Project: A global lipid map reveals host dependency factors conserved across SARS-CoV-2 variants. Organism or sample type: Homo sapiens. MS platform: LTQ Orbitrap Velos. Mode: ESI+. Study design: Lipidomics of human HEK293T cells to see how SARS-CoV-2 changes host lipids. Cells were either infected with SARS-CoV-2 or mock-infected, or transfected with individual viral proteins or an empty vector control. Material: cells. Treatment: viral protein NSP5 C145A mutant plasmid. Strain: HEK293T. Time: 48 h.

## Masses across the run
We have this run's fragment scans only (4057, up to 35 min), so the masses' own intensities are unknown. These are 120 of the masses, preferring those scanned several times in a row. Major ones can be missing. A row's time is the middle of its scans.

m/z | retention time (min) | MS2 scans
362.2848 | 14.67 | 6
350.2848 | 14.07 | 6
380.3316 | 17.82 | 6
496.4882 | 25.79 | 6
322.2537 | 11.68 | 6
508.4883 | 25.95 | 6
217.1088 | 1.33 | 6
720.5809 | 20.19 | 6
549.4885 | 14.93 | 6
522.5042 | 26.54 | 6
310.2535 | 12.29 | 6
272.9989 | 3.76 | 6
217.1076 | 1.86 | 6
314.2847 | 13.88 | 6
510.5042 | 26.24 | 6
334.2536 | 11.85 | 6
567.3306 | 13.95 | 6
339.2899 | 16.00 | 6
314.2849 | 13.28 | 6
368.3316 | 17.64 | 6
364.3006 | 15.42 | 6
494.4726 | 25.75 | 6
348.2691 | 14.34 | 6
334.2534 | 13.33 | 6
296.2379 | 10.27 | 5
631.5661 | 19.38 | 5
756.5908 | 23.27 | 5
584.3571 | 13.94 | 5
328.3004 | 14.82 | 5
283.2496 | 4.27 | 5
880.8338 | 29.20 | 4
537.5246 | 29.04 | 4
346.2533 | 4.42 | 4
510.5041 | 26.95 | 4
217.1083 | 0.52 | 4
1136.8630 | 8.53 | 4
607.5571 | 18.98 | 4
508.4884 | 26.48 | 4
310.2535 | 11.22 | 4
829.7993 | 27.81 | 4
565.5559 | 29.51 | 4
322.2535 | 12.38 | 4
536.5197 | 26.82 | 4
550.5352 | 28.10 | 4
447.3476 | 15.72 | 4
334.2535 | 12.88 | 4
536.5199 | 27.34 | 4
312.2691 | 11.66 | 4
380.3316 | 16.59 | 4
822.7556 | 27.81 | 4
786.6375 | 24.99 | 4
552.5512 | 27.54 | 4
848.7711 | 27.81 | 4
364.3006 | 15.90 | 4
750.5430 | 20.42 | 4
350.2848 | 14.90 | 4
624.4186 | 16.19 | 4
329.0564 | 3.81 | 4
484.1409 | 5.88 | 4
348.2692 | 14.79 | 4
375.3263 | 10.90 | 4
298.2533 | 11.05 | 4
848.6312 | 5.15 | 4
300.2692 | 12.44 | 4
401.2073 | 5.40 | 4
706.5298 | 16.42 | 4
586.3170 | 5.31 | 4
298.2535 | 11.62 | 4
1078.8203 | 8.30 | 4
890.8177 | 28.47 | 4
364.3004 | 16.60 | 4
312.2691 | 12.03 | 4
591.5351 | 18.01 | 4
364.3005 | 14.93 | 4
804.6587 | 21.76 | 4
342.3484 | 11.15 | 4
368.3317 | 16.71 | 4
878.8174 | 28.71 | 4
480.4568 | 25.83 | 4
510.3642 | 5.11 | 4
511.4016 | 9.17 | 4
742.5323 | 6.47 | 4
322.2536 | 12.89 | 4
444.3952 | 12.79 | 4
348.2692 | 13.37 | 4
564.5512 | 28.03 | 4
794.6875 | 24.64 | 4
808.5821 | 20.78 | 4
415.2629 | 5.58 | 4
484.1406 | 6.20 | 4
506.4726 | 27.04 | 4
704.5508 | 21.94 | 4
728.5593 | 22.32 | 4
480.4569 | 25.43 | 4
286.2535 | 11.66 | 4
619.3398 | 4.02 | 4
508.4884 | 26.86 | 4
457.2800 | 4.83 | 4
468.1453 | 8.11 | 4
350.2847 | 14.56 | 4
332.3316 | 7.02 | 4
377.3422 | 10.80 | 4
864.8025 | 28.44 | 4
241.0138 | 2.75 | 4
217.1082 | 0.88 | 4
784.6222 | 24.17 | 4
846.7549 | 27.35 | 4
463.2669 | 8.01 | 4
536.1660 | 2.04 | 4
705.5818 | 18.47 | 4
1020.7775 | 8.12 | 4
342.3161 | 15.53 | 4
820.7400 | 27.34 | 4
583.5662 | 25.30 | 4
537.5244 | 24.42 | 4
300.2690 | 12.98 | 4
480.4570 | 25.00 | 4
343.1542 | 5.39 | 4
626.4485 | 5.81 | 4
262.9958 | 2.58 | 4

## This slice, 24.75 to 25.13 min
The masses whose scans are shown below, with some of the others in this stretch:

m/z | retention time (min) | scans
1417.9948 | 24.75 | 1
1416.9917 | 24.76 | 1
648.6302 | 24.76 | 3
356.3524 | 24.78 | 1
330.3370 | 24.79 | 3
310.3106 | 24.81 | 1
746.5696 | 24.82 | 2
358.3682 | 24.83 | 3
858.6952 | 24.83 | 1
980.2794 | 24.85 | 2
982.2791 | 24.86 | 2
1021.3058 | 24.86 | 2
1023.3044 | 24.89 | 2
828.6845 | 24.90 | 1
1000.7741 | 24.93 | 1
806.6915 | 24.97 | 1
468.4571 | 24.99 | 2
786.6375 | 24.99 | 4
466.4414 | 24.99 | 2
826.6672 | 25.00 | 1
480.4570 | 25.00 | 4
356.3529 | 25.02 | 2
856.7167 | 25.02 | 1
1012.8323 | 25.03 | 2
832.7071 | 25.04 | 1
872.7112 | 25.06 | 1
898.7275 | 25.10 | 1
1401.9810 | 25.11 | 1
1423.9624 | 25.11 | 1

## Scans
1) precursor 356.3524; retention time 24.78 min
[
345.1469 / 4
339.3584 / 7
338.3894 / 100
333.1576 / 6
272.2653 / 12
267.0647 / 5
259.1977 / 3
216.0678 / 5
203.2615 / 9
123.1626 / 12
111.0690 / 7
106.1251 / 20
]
The ion is C22H46NO2+. Much of the strong signal is not assigned to this ion.

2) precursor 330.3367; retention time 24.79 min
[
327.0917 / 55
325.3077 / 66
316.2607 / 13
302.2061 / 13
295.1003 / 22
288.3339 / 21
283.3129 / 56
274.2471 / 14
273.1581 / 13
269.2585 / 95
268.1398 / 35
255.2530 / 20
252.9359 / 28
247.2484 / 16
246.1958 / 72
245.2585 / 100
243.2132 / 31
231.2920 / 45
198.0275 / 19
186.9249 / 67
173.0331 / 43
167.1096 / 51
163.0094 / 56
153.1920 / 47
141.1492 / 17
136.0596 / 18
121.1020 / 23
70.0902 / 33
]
Ion formula probably C20H44NO2+. Much of the strong signal is not assigned to this ion.

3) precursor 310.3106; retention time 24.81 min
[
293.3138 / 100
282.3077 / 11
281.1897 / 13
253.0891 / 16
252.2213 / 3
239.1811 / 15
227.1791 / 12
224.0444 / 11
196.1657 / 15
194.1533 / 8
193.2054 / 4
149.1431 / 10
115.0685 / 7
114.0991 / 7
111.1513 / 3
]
Ion formula probably C20H40NO+. A better scan would help confirm this. Much of the strong signal is not assigned to this ion.

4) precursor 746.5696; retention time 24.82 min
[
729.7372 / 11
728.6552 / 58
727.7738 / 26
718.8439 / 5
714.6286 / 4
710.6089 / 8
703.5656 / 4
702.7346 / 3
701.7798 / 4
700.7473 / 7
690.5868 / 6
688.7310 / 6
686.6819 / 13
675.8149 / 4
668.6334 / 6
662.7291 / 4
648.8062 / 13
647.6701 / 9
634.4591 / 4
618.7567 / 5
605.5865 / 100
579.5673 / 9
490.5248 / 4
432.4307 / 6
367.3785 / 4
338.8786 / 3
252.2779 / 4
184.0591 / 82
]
Ion formula probably C41H81NO8P+.

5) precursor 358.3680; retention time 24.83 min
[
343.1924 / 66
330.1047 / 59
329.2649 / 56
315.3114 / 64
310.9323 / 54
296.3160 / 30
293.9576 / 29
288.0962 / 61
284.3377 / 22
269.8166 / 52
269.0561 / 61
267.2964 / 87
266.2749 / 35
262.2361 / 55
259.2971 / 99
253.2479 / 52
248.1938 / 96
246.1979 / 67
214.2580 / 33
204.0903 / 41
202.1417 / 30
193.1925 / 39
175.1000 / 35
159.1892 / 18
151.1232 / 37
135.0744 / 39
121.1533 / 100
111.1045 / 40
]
Ion formula probably C22H48NO2+.

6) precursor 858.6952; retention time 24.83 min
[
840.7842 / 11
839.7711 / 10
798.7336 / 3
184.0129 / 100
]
Ion formula probably C49H97NO8P+.

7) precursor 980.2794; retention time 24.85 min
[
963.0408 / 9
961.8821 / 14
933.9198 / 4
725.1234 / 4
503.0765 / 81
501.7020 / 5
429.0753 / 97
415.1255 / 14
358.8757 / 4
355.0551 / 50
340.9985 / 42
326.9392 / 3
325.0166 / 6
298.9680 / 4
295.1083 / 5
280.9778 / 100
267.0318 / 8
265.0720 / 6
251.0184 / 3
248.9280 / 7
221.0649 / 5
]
Likely siloxane background ion. A better scan would help confirm this.

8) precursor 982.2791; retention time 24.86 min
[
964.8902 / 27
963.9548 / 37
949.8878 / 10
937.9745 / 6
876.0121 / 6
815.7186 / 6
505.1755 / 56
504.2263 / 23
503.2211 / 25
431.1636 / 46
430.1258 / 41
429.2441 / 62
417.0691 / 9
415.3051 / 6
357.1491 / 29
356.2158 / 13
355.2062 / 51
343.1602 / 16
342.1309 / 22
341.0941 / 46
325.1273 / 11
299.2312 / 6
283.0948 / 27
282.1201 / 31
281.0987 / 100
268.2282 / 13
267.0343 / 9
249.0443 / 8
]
Likely siloxane background ion. A better scan would help confirm this.

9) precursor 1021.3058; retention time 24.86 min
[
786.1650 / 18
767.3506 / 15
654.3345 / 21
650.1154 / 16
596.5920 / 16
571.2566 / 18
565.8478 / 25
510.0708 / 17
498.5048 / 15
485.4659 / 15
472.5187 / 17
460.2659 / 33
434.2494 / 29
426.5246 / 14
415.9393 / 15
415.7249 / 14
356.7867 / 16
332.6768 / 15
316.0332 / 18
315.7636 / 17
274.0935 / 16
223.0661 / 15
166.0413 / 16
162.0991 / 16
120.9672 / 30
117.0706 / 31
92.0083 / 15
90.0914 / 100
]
Small ions: 117.0706 C9H9+, 90.0914 C4H12NO+.

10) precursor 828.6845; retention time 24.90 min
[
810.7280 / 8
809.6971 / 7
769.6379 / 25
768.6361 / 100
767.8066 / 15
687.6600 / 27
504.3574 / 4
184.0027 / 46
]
Ion formula probably C48H95NO7P+.

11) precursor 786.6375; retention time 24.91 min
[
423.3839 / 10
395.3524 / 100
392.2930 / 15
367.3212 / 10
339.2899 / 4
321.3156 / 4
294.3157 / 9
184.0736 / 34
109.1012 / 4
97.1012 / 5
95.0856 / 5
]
A weak lead: PE O-40:2, C45H88NO7P, [M+H]+.
Assigned peaks:
- 95.0856 C7H11+
- 97.1012 C7H13+
- 184.0736 C5H15NO4P+
- 294.3157 C20H40N+
- 321.3156 C22H41O+
- 367.3212 C23H43O3+
- 392.2930 C20H43NO4P+
- 395.3524 C25H47O3+
- 423.3839 C27H51O3+

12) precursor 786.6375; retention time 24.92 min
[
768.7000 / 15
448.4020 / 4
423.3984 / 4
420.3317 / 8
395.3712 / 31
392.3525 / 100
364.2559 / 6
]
A weak lead: PE 40:0, C45H90NO8P, [M+H-H2O]+.
Assigned peaks:
- 392.3525 C25H46NO2+

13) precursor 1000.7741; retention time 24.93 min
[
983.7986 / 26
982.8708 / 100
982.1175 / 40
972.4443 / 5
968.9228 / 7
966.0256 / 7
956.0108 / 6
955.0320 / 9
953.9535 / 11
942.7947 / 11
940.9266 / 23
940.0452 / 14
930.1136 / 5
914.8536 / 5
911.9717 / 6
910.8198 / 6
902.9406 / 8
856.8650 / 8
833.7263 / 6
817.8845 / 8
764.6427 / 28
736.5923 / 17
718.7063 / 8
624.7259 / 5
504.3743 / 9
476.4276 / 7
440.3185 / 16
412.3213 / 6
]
Ion formula probably C60H107NO8P+. A better scan would help confirm this.

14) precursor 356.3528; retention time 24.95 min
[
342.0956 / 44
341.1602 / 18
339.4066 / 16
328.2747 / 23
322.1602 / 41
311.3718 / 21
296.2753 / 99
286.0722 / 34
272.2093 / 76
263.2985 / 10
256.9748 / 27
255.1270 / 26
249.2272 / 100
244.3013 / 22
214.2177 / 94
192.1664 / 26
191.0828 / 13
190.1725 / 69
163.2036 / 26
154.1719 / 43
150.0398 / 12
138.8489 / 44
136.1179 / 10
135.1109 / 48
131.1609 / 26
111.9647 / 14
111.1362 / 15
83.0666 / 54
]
Ion formula probably C22H46NO2+. Much of the strong signal is not assigned to this ion.

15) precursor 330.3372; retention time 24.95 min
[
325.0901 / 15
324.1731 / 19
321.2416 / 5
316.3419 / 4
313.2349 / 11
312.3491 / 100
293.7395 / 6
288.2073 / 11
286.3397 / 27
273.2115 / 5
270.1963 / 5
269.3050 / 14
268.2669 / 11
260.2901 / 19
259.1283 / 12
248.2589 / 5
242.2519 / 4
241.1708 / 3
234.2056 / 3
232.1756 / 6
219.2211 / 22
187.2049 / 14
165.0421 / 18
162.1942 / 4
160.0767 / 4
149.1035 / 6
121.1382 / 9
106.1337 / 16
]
Ion formula probably C20H44NO2+. Much of the strong signal is not assigned to this ion.

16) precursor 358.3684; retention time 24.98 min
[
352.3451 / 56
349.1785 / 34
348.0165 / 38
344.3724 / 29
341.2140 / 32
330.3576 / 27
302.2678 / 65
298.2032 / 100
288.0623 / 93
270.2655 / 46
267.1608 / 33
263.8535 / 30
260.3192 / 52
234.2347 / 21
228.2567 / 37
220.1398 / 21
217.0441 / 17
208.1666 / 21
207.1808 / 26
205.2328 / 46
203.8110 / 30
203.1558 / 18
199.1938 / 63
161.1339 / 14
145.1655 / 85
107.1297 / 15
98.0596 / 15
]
Ion formula probably C22H48NO2+. Much of the strong signal is not assigned to this ion.

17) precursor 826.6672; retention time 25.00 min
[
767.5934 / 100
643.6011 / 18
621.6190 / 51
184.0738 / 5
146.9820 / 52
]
Likely formula C46H94NO7P ([M+Na]+, ion C46H94NNaO7P+). Likely class: Glycerophospholipids.
Assigned peaks:
- 146.9820 C2H5NaO4P+
- 621.6190 C41H81O3+
- 767.5934 C43H85NaO7P+ (loss of C3H9N)

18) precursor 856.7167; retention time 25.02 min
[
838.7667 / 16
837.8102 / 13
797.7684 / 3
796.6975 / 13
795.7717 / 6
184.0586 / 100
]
Ion formula probably C50H99NO7P+. A better scan would help confirm this.

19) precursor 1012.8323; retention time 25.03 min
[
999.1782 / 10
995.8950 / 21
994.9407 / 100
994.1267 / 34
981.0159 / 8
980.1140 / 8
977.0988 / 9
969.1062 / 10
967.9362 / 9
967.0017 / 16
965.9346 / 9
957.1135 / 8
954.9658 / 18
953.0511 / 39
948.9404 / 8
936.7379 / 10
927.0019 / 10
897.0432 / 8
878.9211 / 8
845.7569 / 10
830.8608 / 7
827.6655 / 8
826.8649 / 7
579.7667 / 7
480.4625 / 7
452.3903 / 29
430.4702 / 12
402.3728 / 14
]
Ion formula probably C66H110NO6+.

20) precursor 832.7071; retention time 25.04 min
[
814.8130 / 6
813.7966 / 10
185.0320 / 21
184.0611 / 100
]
Ion formula probably C48H97NO7P+. What was isolated is the M+2 isotope of that ion.

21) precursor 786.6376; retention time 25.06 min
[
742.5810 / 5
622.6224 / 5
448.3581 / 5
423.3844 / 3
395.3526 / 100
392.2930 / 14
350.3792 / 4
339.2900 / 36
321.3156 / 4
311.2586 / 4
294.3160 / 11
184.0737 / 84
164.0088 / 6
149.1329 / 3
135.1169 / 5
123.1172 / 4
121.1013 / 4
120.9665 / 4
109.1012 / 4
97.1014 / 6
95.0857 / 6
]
The ion is C45H89NO7P+. Likely class: Glycerophospholipids.
Assigned peaks:
- 95.0857 C7H11+
- 97.1014 C7H13+
- 109.1012 C8H13+
- 121.1013 C9H13+
- 123.1172 C9H15+
- 135.1169 C10H15+
- 184.0737 C5H15NO4P+
- 294.3160 C20H40N+
- 311.2586 C19H35O3+
- 321.3156 C22H41O+
- 339.2900 C21H39O3+
- 350.3792 C24H48N+
- 392.2930 C20H43NO4P+
- 395.3526 C25H47O3+

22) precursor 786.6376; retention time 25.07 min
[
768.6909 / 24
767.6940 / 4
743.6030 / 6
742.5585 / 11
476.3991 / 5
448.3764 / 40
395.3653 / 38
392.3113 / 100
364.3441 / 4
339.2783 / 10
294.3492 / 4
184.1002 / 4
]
Ion formula probably C45H89NO7P+.

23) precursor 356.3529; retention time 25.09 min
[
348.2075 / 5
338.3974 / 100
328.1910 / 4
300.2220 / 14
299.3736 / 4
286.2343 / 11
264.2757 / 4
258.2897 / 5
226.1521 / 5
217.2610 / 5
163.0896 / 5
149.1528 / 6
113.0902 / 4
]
Ion formula probably C22H46NO2+. Much of the strong signal is not assigned to this ion.

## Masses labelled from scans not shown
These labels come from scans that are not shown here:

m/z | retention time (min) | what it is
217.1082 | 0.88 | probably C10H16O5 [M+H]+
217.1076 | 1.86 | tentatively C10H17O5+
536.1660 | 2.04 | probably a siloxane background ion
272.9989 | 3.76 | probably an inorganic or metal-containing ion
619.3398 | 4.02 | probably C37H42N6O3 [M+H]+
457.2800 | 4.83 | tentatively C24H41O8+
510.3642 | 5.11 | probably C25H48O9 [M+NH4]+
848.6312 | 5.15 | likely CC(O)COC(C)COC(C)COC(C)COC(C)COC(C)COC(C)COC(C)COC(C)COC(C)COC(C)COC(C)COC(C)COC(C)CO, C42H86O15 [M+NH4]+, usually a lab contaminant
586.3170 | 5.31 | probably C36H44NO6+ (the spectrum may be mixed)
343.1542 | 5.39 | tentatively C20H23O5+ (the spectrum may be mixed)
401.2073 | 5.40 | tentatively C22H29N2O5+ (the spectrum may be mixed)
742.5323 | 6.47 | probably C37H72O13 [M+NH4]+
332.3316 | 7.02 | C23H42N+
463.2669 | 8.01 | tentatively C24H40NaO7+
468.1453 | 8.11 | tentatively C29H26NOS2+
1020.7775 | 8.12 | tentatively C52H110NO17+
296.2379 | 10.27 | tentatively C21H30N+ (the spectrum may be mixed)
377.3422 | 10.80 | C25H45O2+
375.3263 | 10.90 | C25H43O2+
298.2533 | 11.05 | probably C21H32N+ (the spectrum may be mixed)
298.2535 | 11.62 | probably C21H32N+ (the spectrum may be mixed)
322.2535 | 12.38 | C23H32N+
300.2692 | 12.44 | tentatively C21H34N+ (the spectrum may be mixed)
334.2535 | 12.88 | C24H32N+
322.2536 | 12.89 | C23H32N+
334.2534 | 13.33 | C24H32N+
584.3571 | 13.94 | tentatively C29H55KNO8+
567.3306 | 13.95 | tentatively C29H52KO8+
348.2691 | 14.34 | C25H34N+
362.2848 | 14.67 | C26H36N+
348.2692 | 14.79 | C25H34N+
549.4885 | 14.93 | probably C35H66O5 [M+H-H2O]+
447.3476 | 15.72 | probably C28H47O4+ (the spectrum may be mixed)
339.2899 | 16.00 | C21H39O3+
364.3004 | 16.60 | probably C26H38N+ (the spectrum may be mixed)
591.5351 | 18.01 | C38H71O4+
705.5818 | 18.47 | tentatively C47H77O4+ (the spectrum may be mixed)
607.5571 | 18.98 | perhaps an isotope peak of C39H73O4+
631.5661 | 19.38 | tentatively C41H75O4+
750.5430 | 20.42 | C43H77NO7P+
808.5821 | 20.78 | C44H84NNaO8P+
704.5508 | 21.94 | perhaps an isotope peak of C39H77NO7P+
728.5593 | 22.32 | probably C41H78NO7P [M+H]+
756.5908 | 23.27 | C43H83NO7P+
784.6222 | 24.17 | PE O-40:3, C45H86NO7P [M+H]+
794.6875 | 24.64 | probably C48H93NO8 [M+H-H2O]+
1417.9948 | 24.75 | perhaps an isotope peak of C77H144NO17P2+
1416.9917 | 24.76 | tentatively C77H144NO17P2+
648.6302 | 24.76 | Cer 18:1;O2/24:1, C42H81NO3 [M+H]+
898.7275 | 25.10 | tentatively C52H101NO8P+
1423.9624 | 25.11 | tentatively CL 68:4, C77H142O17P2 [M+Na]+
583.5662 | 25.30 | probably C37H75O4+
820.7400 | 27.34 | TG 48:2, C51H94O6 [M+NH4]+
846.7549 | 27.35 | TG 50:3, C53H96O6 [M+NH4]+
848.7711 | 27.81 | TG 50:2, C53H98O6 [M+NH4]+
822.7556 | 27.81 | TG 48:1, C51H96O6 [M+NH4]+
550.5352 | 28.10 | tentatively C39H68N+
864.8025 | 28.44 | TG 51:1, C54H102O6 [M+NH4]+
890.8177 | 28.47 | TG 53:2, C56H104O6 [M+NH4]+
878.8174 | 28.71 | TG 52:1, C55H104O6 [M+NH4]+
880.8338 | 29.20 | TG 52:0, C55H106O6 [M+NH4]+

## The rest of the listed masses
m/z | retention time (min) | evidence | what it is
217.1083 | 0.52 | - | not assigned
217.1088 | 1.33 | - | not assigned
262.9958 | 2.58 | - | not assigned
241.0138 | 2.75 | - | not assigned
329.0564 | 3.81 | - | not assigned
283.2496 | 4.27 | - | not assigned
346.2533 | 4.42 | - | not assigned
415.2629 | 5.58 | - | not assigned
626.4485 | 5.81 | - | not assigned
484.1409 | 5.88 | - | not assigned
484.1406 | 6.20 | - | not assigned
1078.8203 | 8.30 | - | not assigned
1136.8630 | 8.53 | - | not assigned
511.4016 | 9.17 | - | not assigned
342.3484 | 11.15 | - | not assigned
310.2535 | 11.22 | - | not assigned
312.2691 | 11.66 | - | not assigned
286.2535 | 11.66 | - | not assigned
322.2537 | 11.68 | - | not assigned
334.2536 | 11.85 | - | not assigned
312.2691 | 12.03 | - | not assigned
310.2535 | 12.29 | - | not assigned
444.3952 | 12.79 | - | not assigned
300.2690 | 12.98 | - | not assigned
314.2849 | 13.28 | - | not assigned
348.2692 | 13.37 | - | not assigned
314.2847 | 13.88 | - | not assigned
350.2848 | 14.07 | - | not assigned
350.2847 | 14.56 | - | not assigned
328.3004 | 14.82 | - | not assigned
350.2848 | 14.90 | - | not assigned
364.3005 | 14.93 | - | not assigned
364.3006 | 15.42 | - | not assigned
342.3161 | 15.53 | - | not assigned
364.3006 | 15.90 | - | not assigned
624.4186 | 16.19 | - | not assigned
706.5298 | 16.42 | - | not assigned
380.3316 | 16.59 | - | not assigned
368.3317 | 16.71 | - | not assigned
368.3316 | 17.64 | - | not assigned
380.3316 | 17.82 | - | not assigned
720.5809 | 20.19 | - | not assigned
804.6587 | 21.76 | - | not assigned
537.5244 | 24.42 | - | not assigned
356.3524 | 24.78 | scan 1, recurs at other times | probably C22H46NO2+ (the spectrum may be mixed) (perhaps background, or a peak's tail)
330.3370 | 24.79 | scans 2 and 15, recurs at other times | tentatively C20H44NO2+ (the spectrum may be mixed) (perhaps background, or a peak's tail)
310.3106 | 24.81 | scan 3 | tentatively C20H40NO+ (the spectrum may be mixed)
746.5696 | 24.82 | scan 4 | tentatively C41H81NO8P+
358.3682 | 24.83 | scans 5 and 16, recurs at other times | tentatively C22H48NO2+ (perhaps background, or a peak's tail)
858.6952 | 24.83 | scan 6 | tentatively C49H97NO8P+
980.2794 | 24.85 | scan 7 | probably a siloxane background ion
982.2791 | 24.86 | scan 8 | probably a siloxane background ion
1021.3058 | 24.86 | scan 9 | not assigned
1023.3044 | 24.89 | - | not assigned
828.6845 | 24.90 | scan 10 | tentatively C48H95NO7P+
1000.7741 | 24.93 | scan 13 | tentatively C60H107NO8P+
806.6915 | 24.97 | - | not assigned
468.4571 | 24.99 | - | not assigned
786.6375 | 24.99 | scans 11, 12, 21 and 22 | tentatively PE O-40:2, C45H88NO7P [M+H]+
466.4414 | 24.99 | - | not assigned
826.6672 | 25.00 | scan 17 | probably C46H94NO7P [M+Na]+
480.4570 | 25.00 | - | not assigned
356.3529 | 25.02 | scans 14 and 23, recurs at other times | tentatively C22H46NO2+ (the spectrum may be mixed) (perhaps background, or a peak's tail)
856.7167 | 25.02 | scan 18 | tentatively C50H99NO7P+
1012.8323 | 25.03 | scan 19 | tentatively C66H110NO6+
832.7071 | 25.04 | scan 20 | perhaps an isotope peak of C48H97NO7P+
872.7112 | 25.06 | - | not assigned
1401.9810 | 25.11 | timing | probably [M+H]+ of the molecule that gives 1423.9624 (tentatively CL 68:4)
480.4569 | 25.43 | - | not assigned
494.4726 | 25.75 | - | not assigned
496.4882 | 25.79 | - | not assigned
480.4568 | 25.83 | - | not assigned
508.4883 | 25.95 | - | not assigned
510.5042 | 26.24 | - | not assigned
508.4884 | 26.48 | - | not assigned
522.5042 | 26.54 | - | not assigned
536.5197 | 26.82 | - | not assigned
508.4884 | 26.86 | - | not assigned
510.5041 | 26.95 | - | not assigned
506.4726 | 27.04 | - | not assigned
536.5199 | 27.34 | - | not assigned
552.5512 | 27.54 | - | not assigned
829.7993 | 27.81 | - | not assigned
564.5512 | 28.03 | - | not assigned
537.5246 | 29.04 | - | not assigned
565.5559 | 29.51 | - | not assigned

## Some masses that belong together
- At 25.11 min, 2 masses probably come from one molecule, tentatively CL 68:4 (C77H142O17P2): 1423.9624 [M+Na]+ and 1401.9810 [M+H]+.